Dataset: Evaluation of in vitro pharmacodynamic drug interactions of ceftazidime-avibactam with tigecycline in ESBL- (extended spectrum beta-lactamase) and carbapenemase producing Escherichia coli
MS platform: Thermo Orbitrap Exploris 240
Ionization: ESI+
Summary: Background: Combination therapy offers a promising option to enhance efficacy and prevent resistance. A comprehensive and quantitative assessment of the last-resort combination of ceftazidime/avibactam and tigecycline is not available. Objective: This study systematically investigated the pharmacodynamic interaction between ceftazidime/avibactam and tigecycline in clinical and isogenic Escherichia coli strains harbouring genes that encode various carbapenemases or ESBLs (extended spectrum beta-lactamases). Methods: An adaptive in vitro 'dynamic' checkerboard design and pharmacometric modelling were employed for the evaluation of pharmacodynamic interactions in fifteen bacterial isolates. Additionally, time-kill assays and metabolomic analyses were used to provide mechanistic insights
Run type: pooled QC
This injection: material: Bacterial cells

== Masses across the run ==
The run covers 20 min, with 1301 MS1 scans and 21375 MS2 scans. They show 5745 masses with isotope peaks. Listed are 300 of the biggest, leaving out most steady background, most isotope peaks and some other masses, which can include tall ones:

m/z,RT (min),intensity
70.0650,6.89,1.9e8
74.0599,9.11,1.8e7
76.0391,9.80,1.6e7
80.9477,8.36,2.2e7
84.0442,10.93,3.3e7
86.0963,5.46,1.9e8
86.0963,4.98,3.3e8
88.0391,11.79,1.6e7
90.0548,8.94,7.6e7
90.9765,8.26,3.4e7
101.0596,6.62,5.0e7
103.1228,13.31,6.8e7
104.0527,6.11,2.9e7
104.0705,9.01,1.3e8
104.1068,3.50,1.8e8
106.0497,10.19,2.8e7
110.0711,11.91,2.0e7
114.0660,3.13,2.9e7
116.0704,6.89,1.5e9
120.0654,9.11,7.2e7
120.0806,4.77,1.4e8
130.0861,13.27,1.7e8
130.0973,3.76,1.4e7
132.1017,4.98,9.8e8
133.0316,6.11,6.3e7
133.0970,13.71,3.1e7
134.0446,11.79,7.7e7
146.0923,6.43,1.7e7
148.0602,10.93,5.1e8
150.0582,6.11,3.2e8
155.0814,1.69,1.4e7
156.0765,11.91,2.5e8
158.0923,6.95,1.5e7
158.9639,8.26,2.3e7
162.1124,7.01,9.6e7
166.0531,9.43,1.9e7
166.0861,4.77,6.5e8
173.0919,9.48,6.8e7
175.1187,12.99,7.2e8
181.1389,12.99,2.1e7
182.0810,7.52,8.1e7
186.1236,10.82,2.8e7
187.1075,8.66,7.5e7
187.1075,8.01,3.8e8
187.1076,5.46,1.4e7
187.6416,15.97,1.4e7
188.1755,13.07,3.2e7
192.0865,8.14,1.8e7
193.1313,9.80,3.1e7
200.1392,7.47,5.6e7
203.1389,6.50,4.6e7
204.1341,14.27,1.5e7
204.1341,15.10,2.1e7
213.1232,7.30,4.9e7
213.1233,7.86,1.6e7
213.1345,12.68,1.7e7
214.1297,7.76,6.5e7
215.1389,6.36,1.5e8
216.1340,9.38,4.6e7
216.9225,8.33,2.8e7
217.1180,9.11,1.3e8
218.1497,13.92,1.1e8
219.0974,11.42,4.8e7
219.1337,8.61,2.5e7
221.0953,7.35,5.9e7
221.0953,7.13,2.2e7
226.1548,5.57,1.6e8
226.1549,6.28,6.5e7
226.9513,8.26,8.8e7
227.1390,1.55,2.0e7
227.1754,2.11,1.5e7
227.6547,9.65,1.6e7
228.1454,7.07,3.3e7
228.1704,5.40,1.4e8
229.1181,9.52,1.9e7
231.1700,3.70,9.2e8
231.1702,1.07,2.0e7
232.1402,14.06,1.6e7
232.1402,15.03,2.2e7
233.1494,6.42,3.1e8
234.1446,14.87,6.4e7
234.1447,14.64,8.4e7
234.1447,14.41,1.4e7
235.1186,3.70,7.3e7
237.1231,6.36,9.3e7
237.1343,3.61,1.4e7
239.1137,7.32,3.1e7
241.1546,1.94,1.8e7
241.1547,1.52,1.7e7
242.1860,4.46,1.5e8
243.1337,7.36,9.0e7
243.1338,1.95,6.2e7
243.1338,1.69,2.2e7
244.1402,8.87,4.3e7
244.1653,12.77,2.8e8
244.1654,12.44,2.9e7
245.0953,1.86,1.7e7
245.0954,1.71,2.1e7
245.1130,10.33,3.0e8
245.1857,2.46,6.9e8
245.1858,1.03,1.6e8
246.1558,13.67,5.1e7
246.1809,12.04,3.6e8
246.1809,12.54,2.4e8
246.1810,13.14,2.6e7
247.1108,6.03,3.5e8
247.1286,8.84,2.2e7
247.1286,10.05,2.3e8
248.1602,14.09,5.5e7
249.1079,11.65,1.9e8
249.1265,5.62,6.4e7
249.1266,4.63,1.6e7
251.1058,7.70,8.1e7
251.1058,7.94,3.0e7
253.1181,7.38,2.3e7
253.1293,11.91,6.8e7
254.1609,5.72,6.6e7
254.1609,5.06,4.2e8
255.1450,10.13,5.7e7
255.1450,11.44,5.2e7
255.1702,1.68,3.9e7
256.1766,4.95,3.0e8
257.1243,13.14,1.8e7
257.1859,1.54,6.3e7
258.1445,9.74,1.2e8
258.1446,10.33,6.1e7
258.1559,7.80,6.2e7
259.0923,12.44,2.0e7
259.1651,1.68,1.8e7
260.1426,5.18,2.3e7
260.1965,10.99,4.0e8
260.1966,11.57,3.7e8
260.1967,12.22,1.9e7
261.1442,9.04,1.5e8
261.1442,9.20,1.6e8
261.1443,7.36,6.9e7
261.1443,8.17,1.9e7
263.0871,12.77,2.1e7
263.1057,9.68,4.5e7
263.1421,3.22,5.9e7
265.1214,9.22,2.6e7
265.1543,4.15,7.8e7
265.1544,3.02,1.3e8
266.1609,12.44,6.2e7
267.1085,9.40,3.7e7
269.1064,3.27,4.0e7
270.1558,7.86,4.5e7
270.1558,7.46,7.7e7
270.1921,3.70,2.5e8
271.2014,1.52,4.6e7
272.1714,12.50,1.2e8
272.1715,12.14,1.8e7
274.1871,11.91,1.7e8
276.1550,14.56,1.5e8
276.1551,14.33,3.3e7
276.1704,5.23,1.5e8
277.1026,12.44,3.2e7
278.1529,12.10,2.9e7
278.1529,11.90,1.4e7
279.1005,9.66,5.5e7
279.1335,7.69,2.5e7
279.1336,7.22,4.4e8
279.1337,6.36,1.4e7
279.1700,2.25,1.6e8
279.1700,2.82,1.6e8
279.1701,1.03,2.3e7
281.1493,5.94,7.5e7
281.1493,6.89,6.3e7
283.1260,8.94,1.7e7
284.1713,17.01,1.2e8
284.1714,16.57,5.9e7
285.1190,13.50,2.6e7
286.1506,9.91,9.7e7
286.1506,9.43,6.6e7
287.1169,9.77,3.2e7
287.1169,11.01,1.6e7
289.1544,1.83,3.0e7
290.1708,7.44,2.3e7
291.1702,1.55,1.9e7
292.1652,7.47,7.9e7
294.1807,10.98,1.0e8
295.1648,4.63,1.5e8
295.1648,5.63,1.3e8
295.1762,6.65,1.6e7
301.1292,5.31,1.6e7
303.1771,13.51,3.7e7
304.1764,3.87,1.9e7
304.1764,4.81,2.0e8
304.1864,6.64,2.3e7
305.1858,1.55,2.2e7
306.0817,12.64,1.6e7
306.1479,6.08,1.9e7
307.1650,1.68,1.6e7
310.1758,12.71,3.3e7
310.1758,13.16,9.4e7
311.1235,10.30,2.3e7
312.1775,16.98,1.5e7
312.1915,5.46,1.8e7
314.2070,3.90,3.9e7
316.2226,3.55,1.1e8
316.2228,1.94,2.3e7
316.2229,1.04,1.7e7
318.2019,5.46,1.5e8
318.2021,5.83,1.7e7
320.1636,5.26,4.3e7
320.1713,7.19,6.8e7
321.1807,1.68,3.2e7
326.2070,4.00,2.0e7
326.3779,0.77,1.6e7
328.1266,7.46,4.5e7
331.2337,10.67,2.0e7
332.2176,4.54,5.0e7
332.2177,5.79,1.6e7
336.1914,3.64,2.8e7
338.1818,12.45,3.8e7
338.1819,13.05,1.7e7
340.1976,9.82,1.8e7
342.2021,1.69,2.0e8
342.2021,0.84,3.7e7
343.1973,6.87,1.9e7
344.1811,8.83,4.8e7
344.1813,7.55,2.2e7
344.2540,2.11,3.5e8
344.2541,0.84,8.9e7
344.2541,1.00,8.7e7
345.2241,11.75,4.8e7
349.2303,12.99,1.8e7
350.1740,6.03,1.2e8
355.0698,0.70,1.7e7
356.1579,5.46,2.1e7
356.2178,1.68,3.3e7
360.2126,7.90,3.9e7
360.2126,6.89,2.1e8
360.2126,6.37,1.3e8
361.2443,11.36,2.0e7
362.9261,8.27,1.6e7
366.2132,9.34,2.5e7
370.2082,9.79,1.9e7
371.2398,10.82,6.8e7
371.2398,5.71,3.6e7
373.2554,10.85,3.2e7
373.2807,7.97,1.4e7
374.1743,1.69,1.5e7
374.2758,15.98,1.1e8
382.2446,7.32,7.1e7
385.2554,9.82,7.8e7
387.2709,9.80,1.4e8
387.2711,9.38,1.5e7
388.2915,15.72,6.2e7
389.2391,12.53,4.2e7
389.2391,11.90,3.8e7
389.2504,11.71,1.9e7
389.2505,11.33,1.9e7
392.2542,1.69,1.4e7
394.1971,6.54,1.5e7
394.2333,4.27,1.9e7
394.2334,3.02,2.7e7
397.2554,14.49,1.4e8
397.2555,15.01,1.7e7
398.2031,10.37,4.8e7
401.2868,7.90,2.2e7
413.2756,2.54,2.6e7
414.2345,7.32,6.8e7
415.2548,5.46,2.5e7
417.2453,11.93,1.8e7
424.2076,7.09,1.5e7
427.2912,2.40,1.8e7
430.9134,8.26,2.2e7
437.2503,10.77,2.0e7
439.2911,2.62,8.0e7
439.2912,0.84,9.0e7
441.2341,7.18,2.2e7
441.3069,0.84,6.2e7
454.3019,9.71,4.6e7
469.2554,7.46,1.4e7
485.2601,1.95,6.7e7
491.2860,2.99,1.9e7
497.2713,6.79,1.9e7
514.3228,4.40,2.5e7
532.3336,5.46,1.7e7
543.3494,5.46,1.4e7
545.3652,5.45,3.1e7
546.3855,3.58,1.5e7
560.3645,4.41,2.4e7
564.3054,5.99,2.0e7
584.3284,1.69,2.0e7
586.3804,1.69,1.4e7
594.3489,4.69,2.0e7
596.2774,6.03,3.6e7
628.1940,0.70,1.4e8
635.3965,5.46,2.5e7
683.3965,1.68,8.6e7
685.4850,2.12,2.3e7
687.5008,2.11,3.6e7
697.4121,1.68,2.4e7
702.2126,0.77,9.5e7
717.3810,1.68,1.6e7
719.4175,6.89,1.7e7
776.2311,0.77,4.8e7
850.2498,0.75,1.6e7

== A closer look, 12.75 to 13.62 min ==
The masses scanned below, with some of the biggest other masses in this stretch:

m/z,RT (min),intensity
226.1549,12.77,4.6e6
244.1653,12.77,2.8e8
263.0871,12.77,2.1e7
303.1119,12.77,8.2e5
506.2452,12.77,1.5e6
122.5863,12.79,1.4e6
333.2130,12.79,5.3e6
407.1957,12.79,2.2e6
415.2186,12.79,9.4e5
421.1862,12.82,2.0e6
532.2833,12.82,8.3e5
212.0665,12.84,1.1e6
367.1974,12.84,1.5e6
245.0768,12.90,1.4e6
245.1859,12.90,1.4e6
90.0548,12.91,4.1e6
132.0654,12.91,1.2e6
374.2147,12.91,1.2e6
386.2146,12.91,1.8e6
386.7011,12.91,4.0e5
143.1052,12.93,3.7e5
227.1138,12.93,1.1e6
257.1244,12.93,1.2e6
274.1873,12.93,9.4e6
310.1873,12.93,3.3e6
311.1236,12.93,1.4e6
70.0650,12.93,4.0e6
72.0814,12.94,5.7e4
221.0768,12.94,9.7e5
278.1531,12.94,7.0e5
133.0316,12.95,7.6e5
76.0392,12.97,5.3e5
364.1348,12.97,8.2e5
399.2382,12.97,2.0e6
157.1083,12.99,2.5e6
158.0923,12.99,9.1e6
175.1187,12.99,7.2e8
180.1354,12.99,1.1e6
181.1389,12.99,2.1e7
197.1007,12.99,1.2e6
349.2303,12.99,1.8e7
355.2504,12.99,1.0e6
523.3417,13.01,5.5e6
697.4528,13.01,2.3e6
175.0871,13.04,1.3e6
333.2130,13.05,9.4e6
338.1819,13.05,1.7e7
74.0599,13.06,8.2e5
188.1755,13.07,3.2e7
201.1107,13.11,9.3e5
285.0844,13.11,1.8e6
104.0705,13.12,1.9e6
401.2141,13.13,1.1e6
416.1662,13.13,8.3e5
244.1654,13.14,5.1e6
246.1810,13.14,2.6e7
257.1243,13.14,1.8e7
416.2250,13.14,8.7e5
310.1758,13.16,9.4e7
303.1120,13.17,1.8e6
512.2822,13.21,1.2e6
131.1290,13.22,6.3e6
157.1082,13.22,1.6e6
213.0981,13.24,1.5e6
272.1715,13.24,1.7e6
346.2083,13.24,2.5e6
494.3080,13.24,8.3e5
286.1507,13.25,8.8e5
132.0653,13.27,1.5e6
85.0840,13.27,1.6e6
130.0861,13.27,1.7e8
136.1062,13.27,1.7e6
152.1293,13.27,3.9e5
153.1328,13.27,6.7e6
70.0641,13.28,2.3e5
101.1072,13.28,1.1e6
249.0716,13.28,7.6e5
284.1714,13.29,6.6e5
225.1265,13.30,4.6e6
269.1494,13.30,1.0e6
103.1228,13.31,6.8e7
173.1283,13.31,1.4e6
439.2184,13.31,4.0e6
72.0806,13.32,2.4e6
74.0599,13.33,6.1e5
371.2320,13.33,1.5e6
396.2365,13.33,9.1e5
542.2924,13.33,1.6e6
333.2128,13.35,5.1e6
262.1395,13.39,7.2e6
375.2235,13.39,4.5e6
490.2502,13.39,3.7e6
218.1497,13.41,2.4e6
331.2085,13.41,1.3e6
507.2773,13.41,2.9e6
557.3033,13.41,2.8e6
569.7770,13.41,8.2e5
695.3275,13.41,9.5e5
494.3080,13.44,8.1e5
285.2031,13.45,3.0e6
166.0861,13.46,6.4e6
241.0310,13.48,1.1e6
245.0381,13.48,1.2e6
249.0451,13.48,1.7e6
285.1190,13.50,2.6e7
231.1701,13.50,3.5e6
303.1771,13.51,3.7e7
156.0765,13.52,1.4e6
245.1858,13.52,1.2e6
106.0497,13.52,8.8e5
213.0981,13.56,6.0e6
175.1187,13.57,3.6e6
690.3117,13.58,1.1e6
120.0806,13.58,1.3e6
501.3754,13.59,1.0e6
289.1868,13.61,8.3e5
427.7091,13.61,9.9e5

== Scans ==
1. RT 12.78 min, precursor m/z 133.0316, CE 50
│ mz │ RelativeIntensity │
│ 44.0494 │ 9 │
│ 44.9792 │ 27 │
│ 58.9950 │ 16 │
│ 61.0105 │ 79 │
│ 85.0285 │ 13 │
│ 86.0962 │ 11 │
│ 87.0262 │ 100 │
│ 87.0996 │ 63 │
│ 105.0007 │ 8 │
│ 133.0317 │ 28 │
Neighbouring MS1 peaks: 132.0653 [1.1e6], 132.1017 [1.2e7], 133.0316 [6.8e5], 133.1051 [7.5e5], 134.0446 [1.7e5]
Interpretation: Losses from the precursor: CH2O2 to 87.0262. Small ions: 85.0285 C4H5O2+. The spectrum may be mixed.

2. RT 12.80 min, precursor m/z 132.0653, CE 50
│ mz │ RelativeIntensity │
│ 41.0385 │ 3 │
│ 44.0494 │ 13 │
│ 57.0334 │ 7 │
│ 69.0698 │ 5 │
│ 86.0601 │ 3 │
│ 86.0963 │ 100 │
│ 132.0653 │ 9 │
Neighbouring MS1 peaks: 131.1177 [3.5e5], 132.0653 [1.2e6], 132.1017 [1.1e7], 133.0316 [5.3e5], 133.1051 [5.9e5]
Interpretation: Composition C5H10NO3+; not identified further. Some main peaks are unassigned, so the spectrum may be mixed. The spectrum may be mixed.

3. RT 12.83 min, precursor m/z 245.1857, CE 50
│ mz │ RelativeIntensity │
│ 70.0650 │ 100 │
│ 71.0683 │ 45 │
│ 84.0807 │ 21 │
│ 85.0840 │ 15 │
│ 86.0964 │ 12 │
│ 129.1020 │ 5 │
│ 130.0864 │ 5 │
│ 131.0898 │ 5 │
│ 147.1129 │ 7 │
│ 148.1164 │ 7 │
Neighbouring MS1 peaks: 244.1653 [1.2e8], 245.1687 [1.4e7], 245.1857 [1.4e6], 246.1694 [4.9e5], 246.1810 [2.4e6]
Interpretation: C12H25N2O3+; most likely C12H24N2O3 as [M+H]+. No structure assigned. (p = 0.73) Likely class: Carboxylic acids and derivatives. The spectrum may be mixed.
Assigned peaks: 70.0650 C4H8N+ | 84.0807 C5H10N+ | 86.0964 C5H12N+ | 129.1020 C6H13N2O+ | 130.0864 C6H12NO2+ | 147.1129 C6H15N2O2+
Ranked candidates for C12H24N2O3 [M+H]+: 6-amino-2-(hexanoylamino)hexanoic acid, CCCCCC(=O)NC(CCCCN)C(=O)O: 0.11 | Ornithine-C7:0, CCCCCCC(=O)NC(CCCN)C(=O)O: 0.05 | other: 0.84

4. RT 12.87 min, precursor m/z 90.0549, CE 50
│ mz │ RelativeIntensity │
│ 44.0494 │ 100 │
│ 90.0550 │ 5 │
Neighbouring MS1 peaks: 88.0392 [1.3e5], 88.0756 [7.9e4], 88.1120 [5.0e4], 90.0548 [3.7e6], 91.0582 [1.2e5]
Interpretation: [M+H]+ of C3H7NO2; best candidate, uncertain: Alanine, CC(N)C(=O)O. (p = 0.51). Likely class: Carboxylic acids and derivatives.
Assigned peaks: 44.0494 C2H6N+ | 90.0550 C3H8NO2+ precursor
Ranked candidates for C3H7NO2 [M+H]+: Alanine, CC(N)C(=O)O: 0.51 | Sarcosine, CNCC(=O)O: 0.13 | other: 0.36

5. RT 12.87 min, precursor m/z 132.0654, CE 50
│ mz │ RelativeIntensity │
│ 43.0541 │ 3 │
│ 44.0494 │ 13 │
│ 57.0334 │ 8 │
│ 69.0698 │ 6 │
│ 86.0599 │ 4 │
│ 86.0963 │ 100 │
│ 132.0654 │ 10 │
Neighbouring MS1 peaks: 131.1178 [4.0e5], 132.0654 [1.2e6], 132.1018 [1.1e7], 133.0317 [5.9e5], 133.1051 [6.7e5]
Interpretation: Composition C5H10NO3+; not identified further. Some main peaks are unassigned, so the spectrum may be mixed. The spectrum may be mixed.

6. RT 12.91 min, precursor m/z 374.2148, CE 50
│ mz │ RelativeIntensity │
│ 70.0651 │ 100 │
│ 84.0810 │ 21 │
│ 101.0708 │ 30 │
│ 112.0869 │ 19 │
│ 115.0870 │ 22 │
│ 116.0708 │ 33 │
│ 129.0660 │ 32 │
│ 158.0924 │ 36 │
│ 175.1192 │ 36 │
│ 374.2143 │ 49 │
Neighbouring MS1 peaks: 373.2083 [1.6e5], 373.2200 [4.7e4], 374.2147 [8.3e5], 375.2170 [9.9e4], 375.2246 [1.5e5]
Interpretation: C14H28N7O5+; most likely C14H27N7O5 as [M+H]+. No structure assigned. (p = 0.84). Likely class: Polypeptides.
Assigned peaks: 70.0651 C4H8N+ | 84.0810 C5H10N+ | 101.0708 C4H9N2O+ | 112.0869 C5H10N3+ | 115.0870 C5H11N2O+ | 116.0708 C5H10NO2+ | 129.0660 C5H9N2O2+ | 158.0924 C6H12N3O2+ | 175.1192 C6H15N4O2+ | 374.2143 C14H28N7O5+ precursor

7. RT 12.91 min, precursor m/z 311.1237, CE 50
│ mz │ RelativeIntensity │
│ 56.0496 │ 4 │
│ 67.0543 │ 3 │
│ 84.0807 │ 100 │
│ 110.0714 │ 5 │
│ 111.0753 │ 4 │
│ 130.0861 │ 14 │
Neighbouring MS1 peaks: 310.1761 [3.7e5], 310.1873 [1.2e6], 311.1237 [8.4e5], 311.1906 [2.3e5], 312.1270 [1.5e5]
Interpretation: Candidate ion formulas, none certain: C14H19N2O6+ 0.90. Top candidate: [M+H]+ of C14H18N2O6. If C14H19N2O6+: peaks explained: 130.0861 C6H12NO2+, 84.0807 C5H10N+, 56.0496 C3H6N+.

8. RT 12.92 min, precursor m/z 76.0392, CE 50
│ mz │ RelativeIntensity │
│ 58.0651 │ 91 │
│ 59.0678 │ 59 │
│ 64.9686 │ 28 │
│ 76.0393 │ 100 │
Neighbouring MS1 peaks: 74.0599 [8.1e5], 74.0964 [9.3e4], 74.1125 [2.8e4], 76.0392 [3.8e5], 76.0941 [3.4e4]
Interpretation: Ion formula probably C2H6NO2+. Some main peaks are unassigned, so the spectrum may be mixed.

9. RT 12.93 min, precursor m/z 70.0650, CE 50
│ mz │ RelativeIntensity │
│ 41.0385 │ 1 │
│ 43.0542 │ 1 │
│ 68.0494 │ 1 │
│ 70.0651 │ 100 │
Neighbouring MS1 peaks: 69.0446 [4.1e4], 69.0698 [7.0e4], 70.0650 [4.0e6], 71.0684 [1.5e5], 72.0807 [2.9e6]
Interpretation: Composition C4H8N+; not identified further. (p = 0.99).
Assigned peaks: 41.0385 C3H5+ | 43.0542 C3H7+ | 70.0651 C4H8N+ precursor

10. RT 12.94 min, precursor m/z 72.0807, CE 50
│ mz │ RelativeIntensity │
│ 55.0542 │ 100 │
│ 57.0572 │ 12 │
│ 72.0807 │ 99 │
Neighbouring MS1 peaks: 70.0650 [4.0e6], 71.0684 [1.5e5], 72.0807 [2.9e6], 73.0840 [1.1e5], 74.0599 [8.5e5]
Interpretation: Composition C4H10N+; not identified further. Possibly formed in the source. (p = 1.00).
Assigned peaks: 55.0542 C4H7+ | 72.0807 C4H10N+ precursor

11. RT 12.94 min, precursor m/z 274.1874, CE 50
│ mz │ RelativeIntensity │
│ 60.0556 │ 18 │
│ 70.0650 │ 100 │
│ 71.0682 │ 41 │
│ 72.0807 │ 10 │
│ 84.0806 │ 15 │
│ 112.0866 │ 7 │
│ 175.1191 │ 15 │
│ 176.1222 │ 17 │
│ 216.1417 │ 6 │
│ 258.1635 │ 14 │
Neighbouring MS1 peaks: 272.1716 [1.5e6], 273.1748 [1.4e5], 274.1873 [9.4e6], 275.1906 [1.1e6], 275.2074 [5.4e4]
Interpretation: C11H24N5O3+; most likely C11H23N5O3 as [M+H]+. No structure assigned. (p = 0.83). Likely class: Carboxylic acids and derivatives.
Assigned peaks: 70.0650 C4H8N+ | 72.0807 C4H10N+ | 84.0806 C5H10N+ | 112.0866 C5H10N3+ | 175.1191 C6H15N4O2+

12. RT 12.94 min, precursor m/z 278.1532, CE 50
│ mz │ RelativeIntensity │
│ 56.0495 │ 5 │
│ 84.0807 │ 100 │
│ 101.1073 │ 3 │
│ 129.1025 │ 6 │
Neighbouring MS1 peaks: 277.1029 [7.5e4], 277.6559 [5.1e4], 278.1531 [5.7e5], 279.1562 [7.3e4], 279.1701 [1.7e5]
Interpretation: Tentatively Lys-Met, CSCCC(NC(=O)C(N)CCCCN)C(=O)O or a related isomer (C11H23N3O3S, [M+H]+). (p = 0.52). Likely class: Carboxylic acids and derivatives.
Assigned peaks: 56.0495 C3H6N+ | 84.0807 C5H10N+ | 129.1025 C6H13N2O+
Ranked candidates for C11H23N3O3S [M+H]+: Lys-Met, CSCCC(NC(=O)C(N)CCCCN)C(=O)O: 0.34 | methionyllysine, CSCCC(N)C(=O)NC(CCCCN)C(=O)O: 0.05 | other: 0.61

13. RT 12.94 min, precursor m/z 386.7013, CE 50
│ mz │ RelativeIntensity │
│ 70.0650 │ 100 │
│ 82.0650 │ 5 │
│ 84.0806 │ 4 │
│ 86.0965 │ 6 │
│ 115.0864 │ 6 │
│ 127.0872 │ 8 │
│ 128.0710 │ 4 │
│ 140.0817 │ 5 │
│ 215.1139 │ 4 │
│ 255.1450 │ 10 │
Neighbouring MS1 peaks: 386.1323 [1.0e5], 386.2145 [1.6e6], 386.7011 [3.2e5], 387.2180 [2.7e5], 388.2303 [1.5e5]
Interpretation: Small ions: 140.0817 C6H10N3O+, 115.0864 C5H11N2O+, 86.0965 C5H12N+, 70.0650 C4H8N+. Possible markers: 70.0650 (proline immonium). The spectrum may be mixed.

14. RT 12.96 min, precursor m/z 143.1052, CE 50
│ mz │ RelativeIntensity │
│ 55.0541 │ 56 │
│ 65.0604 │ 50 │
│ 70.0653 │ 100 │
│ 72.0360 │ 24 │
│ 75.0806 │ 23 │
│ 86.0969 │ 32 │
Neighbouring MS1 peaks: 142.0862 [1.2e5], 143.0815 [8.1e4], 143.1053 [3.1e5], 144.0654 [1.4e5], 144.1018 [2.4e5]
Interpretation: Small ions: 75.0806 C4H11O+, 70.0653 C4H8N+, 55.0541 C4H7+. Possible markers: 70.0653 (proline immonium).

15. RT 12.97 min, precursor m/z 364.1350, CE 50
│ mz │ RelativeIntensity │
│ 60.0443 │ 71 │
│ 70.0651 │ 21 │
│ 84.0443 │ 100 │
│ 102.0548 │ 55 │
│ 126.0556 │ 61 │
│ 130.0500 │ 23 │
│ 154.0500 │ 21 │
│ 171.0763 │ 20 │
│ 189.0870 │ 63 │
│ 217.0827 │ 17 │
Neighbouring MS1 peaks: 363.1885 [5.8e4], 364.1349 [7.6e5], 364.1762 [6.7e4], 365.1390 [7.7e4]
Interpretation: Tentatively Ser-Glu-Glu, NC(CO)C(=O)NC(CCC(=O)O)C(=O)NC(CCC(=O)O)C(=O)O or a related isomer (C13H21N3O9, [M+H]+). (p = 0.62).
Assigned peaks: 60.0443 C2H6NO+ | 70.0651 C4H8N+ | 84.0443 C4H6NO+ | 102.0548 C4H8NO2+ | 126.0556 C6H8NO2+ | 130.0500 C5H8NO3+ | 154.0500 C7H8NO3+ | 171.0763 C7H11N2O3+ | 189.0870 C7H13N2O4+ | 217.0827 C8H13N2O5+

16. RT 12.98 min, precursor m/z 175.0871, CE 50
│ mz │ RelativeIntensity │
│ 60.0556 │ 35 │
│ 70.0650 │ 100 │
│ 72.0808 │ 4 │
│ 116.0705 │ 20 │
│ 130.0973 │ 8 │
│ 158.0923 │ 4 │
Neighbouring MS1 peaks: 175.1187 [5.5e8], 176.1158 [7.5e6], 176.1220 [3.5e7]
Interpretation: Not annotated. The spectrum may be mixed.

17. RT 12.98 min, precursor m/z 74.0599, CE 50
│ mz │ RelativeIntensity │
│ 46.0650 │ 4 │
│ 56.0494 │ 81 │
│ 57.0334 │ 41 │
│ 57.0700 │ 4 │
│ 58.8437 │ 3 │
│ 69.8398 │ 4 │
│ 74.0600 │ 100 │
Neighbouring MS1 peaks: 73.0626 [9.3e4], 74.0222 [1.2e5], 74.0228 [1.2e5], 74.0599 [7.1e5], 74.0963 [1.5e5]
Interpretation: C3H8NO+; most likely C3H7NO as [M+H]+. No structure assigned. (p = 0.89).
Assigned peaks: 46.0650 C2H8N+ | 56.0494 C3H6N+ | 57.0334 C3H5O+ | 74.0600 C3H8NO+ precursor
Ranked candidates for C3H7NO [M+H]+: Aminoacetone, CC(=O)CN: 0.39 | Propanamide, CCC(N)=O: 0.09 | 2-aminoprop-2-en-1-ol, C=C(N)CO: 0.03 | other: 0.49

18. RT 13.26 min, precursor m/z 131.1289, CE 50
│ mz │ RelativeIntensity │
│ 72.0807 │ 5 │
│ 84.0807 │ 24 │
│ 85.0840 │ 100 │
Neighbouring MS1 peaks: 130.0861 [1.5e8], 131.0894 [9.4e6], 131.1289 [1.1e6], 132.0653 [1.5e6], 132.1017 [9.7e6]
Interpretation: Likely Agmatine, N=C(N)NCCCCN (C5H14N4, [M+H]+). Some main peaks are unassigned, so the spectrum may be mixed. The spectrum may be mixed.

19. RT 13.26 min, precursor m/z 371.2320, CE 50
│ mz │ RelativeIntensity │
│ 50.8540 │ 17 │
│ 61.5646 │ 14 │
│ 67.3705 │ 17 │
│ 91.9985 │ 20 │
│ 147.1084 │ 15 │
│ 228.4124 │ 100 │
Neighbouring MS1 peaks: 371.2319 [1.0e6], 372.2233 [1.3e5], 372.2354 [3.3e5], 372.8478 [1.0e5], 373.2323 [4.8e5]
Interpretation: Ion formula probably C22H31N2O3+. A better scan would help confirm this. Some main peaks are unassigned, so the spectrum may be mixed.

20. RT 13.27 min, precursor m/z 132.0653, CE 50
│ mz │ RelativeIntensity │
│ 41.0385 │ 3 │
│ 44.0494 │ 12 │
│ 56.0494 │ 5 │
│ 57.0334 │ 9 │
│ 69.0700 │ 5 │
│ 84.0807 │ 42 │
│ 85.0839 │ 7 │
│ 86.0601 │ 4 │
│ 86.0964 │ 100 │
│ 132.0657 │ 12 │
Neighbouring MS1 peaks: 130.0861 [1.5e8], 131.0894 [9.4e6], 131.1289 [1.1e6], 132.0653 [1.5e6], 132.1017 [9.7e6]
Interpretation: C5H10NO3+; most likely C5H9NO3 as [M+H]+. No structure assigned. Some main peaks are unassigned, so the spectrum may be mixed. The spectrum may be mixed.

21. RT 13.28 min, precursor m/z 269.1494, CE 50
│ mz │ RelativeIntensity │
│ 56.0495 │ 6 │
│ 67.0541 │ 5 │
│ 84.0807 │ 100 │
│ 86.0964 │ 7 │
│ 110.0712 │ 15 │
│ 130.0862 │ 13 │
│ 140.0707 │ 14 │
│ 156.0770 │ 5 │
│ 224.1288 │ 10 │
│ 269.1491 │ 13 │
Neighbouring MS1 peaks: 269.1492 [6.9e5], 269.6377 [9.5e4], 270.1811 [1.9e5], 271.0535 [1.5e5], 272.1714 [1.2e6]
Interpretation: Ion formula probably C13H21N2O4+. (p = 0.79). Likely class: Carboxylic acids and derivatives.
Assigned peaks: 56.0495 C3H6N+ | 67.0541 C5H7+ | 84.0807 C5H10N+ | 86.0964 C5H12N+ | 130.0862 C6H12NO2+ | 140.0707 C7H10NO2+ | 224.1288 C12H18NO3+ | 269.1491 C13H21N2O4+ precursor

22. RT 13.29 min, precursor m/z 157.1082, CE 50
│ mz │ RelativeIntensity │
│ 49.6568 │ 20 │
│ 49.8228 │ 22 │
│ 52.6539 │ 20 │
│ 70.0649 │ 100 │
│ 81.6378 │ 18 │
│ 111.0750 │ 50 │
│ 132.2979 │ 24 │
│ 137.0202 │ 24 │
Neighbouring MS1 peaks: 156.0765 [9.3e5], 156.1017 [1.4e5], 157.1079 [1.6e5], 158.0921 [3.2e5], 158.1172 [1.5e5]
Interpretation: Composition C6H13N4O+; not identified further. Some main peaks are unassigned, so the spectrum may be mixed.

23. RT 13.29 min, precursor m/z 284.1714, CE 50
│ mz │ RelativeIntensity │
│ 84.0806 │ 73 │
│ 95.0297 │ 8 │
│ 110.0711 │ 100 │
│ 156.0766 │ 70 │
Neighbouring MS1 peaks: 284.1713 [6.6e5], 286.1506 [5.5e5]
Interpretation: Likely lysylhistidine, NCCCCC(N)C(=O)NC(Cc1cnc[nH]1)C(=O)O or a close isomer (C12H21N5O3, [M+H]+). (p = 0.72). Likely class: Carboxylic acids and derivatives.
Assigned peaks: 84.0806 C5H10N+ | 110.0711 C5H8N3+ | 156.0766 C6H10N3O2+

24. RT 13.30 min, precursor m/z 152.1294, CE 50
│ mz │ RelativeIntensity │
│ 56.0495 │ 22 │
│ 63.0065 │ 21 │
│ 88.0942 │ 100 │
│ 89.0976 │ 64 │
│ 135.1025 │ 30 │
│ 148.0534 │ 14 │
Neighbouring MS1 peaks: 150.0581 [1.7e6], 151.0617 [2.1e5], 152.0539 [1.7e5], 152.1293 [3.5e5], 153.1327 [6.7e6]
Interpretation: Losses from the precursor: NH3 to 135.1025.

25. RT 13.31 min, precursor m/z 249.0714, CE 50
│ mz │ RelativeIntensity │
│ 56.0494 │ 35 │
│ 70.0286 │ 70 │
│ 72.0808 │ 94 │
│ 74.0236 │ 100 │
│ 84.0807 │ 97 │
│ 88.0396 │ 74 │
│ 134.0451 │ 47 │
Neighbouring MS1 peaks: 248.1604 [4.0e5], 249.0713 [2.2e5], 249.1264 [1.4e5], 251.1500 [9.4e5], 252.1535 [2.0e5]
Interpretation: Tentatively Aspartyl-Aspartate, NC(CC(=O)O)C(=O)NC(CC(=O)O)C(=O)O or a related isomer (C8H12N2O7, [M+H]+). (p = 0.56).
Assigned peaks: 56.0494 C3H6N+ | 70.0286 C3H4NO+ | 72.0808 C4H10N+ | 74.0236 C2H4NO2+ | 84.0807 C5H10N+ | 88.0396 C3H6NO2+ | 134.0451 C4H8NO4+

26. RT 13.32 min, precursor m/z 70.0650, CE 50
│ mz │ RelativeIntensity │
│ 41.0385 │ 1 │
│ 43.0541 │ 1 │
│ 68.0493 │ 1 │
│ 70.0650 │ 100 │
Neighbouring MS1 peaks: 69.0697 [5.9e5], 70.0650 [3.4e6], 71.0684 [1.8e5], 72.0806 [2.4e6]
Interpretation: Composition C4H8N+; not identified further. Possibly formed in the source. (p = 0.99).
Assigned peaks: 41.0385 C3H5+ | 43.0541 C3H7+ | 70.0650 C4H8N+ precursor

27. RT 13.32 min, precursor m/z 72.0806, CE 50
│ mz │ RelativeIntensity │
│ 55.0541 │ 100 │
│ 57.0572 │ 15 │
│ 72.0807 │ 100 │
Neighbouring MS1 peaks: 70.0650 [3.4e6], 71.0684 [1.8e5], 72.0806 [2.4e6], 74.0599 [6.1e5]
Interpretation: Composition C4H10N+; not identified further. Possibly formed in the source. (p = 1.00).
Assigned peaks: 55.0541 C4H7+ | 72.0807 C4H10N+ precursor

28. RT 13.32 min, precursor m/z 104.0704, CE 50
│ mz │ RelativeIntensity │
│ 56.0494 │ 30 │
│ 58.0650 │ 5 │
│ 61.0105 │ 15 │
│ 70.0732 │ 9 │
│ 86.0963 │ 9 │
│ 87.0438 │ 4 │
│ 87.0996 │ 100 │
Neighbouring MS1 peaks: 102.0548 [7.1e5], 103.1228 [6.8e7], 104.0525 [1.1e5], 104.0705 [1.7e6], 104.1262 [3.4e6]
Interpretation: C4H10NO2+; most likely C4H9NO2 as [M+H]+. No structure assigned. Some main peaks are unassigned, so the spectrum may be mixed. The spectrum may be mixed.

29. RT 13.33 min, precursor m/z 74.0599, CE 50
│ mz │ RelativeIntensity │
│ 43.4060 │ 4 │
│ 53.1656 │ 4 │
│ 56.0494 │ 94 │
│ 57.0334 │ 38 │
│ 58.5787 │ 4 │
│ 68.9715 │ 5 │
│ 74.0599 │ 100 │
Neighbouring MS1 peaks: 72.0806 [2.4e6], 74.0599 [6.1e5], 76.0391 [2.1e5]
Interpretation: C3H8NO+; most likely C3H7NO as [M+H]+. No structure assigned. (p = 0.92).
Assigned peaks: 56.0494 C3H6N+ | 57.0334 C3H5O+ | 74.0599 C3H8NO+ precursor
Ranked candidates for C3H7NO [M+H]+: Aminoacetone, CC(=O)CN: 0.37 | Propanamide, CCC(N)=O: 0.08 | other: 0.55

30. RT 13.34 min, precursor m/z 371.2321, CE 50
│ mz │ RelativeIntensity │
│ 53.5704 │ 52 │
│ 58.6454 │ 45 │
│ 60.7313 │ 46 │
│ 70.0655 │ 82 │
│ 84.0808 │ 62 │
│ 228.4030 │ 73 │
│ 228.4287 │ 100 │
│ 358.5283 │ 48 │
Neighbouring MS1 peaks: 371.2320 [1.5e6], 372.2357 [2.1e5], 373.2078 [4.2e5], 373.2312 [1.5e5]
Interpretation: Ion formula probably C22H31N2O3+. A better scan would help confirm this. Some main peaks are unassigned, so the spectrum may be mixed.

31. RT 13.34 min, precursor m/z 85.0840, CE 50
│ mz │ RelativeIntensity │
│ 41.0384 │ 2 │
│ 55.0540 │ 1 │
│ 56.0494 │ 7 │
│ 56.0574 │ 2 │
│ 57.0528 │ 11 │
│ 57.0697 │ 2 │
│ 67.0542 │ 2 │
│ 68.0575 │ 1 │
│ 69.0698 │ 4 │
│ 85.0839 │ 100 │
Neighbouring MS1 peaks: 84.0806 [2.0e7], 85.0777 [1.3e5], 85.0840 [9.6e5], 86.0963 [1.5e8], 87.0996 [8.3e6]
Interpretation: Composition C5H10N+; not identified further. The selected precursor is its M+1 isotope peak.

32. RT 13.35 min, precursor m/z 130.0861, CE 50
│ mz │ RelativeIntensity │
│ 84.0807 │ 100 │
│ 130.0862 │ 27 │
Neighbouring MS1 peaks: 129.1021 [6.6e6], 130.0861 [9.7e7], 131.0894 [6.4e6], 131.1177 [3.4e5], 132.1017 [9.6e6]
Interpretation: C6H12NO2+; most likely C6H11NO2 as [M+H]+. No structure assigned. (p = 0.99).
Assigned peaks: 84.0807 C5H10N+ | 130.0862 C6H12NO2+ precursor
Ranked candidates for C6H11NO2 [M+H]+: Pipecolic acid, O=C(O)C1CCCCN1: 0.34 | other: 0.66

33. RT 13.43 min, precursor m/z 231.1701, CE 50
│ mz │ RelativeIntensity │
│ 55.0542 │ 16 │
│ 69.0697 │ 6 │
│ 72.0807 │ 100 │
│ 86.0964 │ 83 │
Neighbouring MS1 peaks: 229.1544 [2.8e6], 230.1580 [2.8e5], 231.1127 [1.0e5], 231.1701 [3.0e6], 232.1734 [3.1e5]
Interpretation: [M+H]+ of ValylIsoleucine (C11H22N2O3); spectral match. CCC(C)C(NC(=O)C(N)C(C)C)C(=O)O Isomers are not excluded. Compound class: Carboxylic acids and derivatives.
Assigned peaks: 55.0542 C4H7+ | 72.0807 C4H10N+ | 86.0964 C5H12N+

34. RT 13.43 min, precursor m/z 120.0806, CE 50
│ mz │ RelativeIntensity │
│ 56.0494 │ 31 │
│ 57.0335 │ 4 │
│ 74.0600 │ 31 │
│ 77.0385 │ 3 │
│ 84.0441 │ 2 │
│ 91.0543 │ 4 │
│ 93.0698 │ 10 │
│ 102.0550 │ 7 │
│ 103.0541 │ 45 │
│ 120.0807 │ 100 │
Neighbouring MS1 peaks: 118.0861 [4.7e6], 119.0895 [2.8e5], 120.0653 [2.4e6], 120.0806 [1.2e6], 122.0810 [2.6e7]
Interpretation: Composition C8H10N+; not identified further. Possibly formed in the source. (p = 1.00).
Assigned peaks: 56.0494 C3H6N+ | 77.0385 C6H5+ | 91.0543 C7H7+ | 93.0698 C7H9+ | 103.0541 C8H7+ | 120.0807 C8H10N+ precursor

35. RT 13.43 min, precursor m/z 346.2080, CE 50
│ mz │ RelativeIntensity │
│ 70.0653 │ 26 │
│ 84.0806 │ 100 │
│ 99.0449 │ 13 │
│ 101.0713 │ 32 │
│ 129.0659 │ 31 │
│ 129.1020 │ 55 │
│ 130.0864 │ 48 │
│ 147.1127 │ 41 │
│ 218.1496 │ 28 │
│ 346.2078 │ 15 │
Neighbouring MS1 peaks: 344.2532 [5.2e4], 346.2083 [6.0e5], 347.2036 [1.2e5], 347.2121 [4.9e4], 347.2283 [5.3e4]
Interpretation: C14H28N5O5+; most likely C14H27N5O5 as [M+H]+. No structure assigned. (p = 0.98). Likely class: Polypeptides.
Assigned peaks: 70.0653 C4H8N+ | 84.0806 C5H10N+ | 99.0449 C5H7O2+ | 101.0713 C4H9N2O+ | 129.0659 C5H9N2O2+ | 129.1020 C6H13N2O+ | 130.0864 C6H12NO2+ | 147.1127 C6H15N2O2+ | 218.1496 C9H20N3O3+ | 346.2078 C14H28N5O5+ precursor
Ranked candidates for C14H27N5O5 [M+H]+: CC(N)C(=O)NCC(=O)NC(C)C(=O)NC(CCCCN)C(=O)O (in silico): 0.18 | other: 0.82

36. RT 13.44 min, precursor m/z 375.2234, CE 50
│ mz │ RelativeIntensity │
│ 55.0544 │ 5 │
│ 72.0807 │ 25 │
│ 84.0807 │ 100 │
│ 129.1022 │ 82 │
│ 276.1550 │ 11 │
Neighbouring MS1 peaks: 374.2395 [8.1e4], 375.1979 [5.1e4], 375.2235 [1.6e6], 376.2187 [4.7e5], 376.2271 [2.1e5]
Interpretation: C16H31N4O6+; most likely C16H30N4O6 as [M+H]+. No structure assigned. (p = 0.98).
Assigned peaks: 55.0544 C4H7+ | 72.0807 C4H10N+ | 84.0807 C5H10N+ | 129.1022 C6H13N2O+ | 276.1550 C11H22N3O5+
Ranked candidates for C16H30N4O6 [M+H]+: Lys-Glu-Val, CC(C)C(NC(=O)C(CCC(=O)O)NC(=O)C(N)CCCCN)C(=O)O: 0.49 | Glu-Lys-Val, CC(C)C(NC(=O)C(CCCCN)NC(=O)C(N)CCC(=O)O)C(=O)O: 0.04 | other: 0.47

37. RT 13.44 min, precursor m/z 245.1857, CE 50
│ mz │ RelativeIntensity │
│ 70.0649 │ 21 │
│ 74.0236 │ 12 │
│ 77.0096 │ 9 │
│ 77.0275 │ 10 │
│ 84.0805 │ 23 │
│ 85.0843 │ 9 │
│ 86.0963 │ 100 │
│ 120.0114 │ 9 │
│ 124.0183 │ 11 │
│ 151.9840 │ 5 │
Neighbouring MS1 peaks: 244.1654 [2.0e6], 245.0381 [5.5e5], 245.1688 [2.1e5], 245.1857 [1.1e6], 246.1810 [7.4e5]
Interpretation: C12H25N2O3+; most likely C12H24N2O3 as [M+H]+. No structure assigned. (p = 0.91).
Assigned peaks: 70.0649 C4H8N+ | 74.0236 C2H4NO2+ | 84.0805 C5H10N+ | 86.0963 C5H12N+

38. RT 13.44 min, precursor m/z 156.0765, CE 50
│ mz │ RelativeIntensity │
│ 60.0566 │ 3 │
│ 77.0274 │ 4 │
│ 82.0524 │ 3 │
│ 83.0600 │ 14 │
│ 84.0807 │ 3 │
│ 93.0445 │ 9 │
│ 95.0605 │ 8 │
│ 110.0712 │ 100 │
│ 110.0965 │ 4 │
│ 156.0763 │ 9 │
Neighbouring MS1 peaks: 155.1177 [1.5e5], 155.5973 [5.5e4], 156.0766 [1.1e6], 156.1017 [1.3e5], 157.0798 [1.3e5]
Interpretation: [M+H]+ of histidine (C6H9N3O2); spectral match. NC(Cc1cnc[nH]1)C(=O)O.
Assigned peaks: 83.0600 C4H7N2+ (*Cc1cnc[nH]1) | 93.0445 C5H5N2+ | 95.0605 C5H7N2+ | 110.0712 C5H8N3+ histidine immonium | 156.0763 C6H10N3O2+ precursor

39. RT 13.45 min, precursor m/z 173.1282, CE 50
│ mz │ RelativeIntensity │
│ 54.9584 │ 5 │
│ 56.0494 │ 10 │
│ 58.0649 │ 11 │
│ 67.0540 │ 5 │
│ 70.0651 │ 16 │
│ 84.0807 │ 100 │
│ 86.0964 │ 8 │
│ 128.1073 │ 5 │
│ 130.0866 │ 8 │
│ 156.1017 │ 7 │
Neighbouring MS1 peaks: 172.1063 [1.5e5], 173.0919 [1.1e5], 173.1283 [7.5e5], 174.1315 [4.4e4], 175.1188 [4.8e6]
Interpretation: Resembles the [M+H]+ spectrum of N-Methyllysine (CNCCCCC(N)C(=O)O, m/z 161.1285); the precursor differs by +C. Likely C8H16N2O2, observed as [M+H]+. Treat the relationship as a lead only.
Assigned peaks: 56.0494 C3H6N+ | 67.0540 C5H7+ | 70.0651 C4H8N+ | 84.0807 C5H10N+ | 128.1073 C7H14NO+ | 130.0866 C6H12NO2+ | 156.1017 C8H14NO2+

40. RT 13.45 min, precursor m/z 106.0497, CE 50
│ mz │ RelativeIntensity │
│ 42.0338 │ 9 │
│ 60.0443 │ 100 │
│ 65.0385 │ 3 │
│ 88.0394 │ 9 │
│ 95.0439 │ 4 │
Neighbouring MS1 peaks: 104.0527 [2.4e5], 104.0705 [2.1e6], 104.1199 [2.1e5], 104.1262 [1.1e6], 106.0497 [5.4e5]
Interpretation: C3H8NO3+; most likely C3H7NO3 as [M+H]+. No structure assigned. (p = 0.88).
Assigned peaks: 42.0338 C2H4N+ | 60.0443 C2H6NO+ | 88.0394 C3H6NO2+
Ranked candidates for C3H7NO3 [M+H]+: SERINE, NC(CO)C(=O)O: 0.05 | 2-amino-2-hydroxypropanoic acid, CC(N)(O)C(=O)O: 0.04 | Hydroxyalanine, CC(NO)C(=O)O: 0.03 | other: 0.88

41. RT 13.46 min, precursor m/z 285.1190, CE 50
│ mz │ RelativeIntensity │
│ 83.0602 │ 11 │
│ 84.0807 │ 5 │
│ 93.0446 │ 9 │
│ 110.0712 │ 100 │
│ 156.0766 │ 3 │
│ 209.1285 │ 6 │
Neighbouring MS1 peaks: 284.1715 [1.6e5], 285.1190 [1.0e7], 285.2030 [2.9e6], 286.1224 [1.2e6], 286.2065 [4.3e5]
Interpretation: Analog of N-Acetylhistidine (CC(=O)NC(Cc1cnc[nH]1)C(=O)O); mass difference +87.0320, +C3H5NO2. So [M+H]+ of C11H16N4O5. The formula is firmer than the structure.
Assigned peaks: 83.0602 C4H7N2+ | 93.0446 C5H5N2+ | 110.0712 C5H8N3+ | 156.0766 C6H10N3O2+

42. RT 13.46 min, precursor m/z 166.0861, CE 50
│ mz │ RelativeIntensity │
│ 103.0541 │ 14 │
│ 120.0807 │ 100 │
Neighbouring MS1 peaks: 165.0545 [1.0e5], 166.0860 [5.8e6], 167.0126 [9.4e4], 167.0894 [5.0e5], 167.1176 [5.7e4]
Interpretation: Neutral formula C9H11NO2 ([M+H]+); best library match Phenylalanine, SMILES NC(Cc1ccccc1)C(=O)O.
Assigned peaks: 103.0541 C8H7+ | 120.0807 C8H10N+

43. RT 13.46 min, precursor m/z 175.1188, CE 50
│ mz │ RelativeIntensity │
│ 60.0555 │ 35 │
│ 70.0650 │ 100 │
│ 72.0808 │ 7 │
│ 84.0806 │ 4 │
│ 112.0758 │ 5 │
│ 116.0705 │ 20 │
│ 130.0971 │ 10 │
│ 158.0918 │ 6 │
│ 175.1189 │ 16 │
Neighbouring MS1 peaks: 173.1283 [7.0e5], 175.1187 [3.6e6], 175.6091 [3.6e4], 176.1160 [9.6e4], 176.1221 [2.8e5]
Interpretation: Neutral formula C6H14N4O2 ([M+H]+); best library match Arginine, SMILES N=C(N)NCCCC(N)C(=O)O.
Assigned peaks: 70.0650 C4H8N+ | 72.0808 C4H10N+ | 116.0705 C5H10NO2+ (*CCCC(N)C(=O)O) | 130.0971 C5H12N3O+ | 158.0918 C6H12N3O2+ | 175.1189 C6H15N4O2+ precursor

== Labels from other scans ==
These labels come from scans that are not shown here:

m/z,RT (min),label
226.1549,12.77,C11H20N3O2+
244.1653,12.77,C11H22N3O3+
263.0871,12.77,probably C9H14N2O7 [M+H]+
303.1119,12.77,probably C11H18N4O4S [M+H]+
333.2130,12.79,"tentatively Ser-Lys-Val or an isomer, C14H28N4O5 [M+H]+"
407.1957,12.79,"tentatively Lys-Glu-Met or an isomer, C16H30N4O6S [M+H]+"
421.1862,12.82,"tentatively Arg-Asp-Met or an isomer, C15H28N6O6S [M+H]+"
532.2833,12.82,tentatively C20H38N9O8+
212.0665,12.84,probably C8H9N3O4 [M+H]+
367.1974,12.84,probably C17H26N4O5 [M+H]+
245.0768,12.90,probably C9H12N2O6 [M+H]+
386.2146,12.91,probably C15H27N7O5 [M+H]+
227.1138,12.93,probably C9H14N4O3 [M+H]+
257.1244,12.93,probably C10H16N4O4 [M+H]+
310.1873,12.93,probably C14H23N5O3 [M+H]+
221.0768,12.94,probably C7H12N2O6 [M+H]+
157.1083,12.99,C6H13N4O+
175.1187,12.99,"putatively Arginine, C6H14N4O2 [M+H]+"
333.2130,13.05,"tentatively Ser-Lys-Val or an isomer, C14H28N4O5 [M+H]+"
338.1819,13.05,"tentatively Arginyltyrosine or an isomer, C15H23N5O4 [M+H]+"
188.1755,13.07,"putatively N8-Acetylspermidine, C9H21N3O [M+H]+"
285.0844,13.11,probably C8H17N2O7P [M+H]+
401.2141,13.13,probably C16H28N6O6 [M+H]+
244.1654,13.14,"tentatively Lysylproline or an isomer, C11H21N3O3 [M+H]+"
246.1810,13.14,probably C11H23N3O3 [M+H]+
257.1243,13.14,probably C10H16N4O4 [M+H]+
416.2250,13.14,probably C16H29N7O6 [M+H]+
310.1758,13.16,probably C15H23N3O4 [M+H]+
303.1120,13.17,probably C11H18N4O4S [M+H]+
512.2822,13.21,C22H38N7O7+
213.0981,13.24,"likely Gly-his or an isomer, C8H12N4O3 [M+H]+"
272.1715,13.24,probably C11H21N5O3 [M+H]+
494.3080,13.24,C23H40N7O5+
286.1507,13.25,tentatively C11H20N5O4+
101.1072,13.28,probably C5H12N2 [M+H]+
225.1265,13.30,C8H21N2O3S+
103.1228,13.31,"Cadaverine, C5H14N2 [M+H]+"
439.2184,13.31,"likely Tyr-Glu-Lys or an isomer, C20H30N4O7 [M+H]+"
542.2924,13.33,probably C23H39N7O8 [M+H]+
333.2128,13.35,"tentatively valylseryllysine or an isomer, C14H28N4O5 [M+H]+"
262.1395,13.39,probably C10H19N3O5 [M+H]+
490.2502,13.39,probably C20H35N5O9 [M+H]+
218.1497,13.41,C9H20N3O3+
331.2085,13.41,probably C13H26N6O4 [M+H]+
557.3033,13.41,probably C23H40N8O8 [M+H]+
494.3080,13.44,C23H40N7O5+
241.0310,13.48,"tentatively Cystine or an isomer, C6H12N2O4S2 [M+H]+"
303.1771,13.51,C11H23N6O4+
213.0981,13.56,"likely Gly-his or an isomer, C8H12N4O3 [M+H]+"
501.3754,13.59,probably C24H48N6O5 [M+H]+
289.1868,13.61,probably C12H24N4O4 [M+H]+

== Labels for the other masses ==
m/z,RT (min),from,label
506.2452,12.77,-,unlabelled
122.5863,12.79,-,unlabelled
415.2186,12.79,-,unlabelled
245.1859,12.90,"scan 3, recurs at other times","probably C12H24N2O3 [M+H]+ (the spectrum may be mixed) (perhaps background, or a peak's tail)"
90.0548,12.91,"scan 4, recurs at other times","tentatively Alanine, C3H7NO2 [M+H]+ (perhaps background, or a peak's tail)"
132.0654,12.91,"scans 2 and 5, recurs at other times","probably C5H10NO3+ (the spectrum may be mixed) (perhaps background, or a peak's tail)"
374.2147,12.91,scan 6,probably C14H27N7O5 [M+H]+
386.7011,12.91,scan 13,unlabelled
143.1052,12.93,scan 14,unlabelled
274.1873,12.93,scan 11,probably C11H23N5O3 [M+H]+
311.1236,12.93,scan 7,unlabelled
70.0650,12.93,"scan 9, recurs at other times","C4H8N+ (perhaps background, or a peak's tail)"
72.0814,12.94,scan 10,C4H10N+
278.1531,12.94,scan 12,"tentatively Lys-Met or an isomer, C11H23N3O3S [M+H]+"
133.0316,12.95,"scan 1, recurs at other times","unlabelled (perhaps background, or a peak's tail)"
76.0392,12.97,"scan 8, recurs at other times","tentatively C2H6NO2+ (the spectrum may be mixed) (perhaps background, or a peak's tail)"
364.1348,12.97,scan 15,"tentatively Ser-Glu-Glu or an isomer, C13H21N3O9 [M+H]+"
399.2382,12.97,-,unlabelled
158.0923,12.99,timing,probably [M+H-NH3]+ of the molecule that gives 175.1187 (putatively Arginine)
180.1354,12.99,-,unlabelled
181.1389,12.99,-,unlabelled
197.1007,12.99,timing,probably [M+Na]+ of the molecule that gives 175.1187 (putatively Arginine)
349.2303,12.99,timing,probably [2M+H]+ of the molecule that gives 175.1187 (putatively Arginine)
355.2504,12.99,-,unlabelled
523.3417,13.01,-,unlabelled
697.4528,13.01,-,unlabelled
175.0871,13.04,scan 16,unlabelled
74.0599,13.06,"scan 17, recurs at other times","probably C3H7NO [M+H]+ (perhaps background, or a peak's tail)"
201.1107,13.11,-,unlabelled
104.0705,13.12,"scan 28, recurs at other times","probably C4H9NO2 [M+H]+ (the spectrum may be mixed) (perhaps background, or a peak's tail)"
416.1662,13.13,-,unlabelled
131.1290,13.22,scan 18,"likely Agmatine, C5H14N4 [M+H]+ (the spectrum may be mixed)"
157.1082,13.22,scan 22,probably C6H13N4O+ (the spectrum may be mixed)
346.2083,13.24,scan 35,probably C14H27N5O5 [M+H]+
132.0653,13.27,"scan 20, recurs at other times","probably C5H9NO3 [M+H]+ (the spectrum may be mixed) (perhaps background, or a peak's tail)"
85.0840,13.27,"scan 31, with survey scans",probably an isotope peak of 84.0806
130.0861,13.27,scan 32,probably C6H11NO2 [M+H]+
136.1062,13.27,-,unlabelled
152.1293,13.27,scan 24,unlabelled
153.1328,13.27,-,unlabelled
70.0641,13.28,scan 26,C4H8N+
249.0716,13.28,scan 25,"tentatively Aspartyl-Aspartate or an isomer, C8H12N2O7 [M+H]+"
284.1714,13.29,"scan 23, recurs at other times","likely lysylhistidine or an isomer, C12H21N5O3 [M+H]+ (perhaps background, or a peak's tail)"
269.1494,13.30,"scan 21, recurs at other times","tentatively C13H21N2O4+ (perhaps background, or a peak's tail)"
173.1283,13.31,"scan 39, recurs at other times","probably C8H16N2O2 [M+H]+ (perhaps background, or a peak's tail)"
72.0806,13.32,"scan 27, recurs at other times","C4H10N+ (perhaps background, or a peak's tail)"
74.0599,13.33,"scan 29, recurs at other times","probably C3H7NO [M+H]+ (perhaps background, or a peak's tail)"
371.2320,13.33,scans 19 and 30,tentatively C22H31N2O3+ (the spectrum may be mixed)
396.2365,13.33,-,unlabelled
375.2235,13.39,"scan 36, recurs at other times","probably C16H30N4O6 [M+H]+ (perhaps background, or a peak's tail)"
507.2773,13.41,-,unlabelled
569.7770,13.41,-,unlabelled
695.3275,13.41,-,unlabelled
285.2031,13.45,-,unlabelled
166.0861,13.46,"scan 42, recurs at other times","putatively Phenylalanine, C9H11NO2 [M+H]+ (perhaps background, or a peak's tail)"
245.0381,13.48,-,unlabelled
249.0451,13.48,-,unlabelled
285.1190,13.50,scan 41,probably C11H16N4O5 [M+H]+
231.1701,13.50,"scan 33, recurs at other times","putatively ValylIsoleucine or an isomer, C11H22N2O3 [M+H]+ (perhaps background, or a peak's tail)"
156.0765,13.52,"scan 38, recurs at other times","putatively histidine, C6H9N3O2 [M+H]+ (perhaps background, or a peak's tail)"
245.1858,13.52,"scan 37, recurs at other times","probably C12H24N2O3 [M+H]+ (perhaps background, or a peak's tail)"
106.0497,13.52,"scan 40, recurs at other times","probably C3H7NO3 [M+H]+ (perhaps background, or a peak's tail)"
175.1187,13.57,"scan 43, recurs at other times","putatively Arginine, C6H14N4O2 [M+H]+ (perhaps background, or a peak's tail)"
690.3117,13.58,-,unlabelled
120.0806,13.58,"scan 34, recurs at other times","C8H10N+ (perhaps background, or a peak's tail)"
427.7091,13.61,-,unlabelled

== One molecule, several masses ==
- At 12.99 min, 4 masses probably come from one molecule, putatively Arginine (C6H14N4O2): 175.1187 [M+H]+, 197.1007 [M+Na]+, 349.2303 [2M+H]+ and 158.0923 [M+H-NH3]+.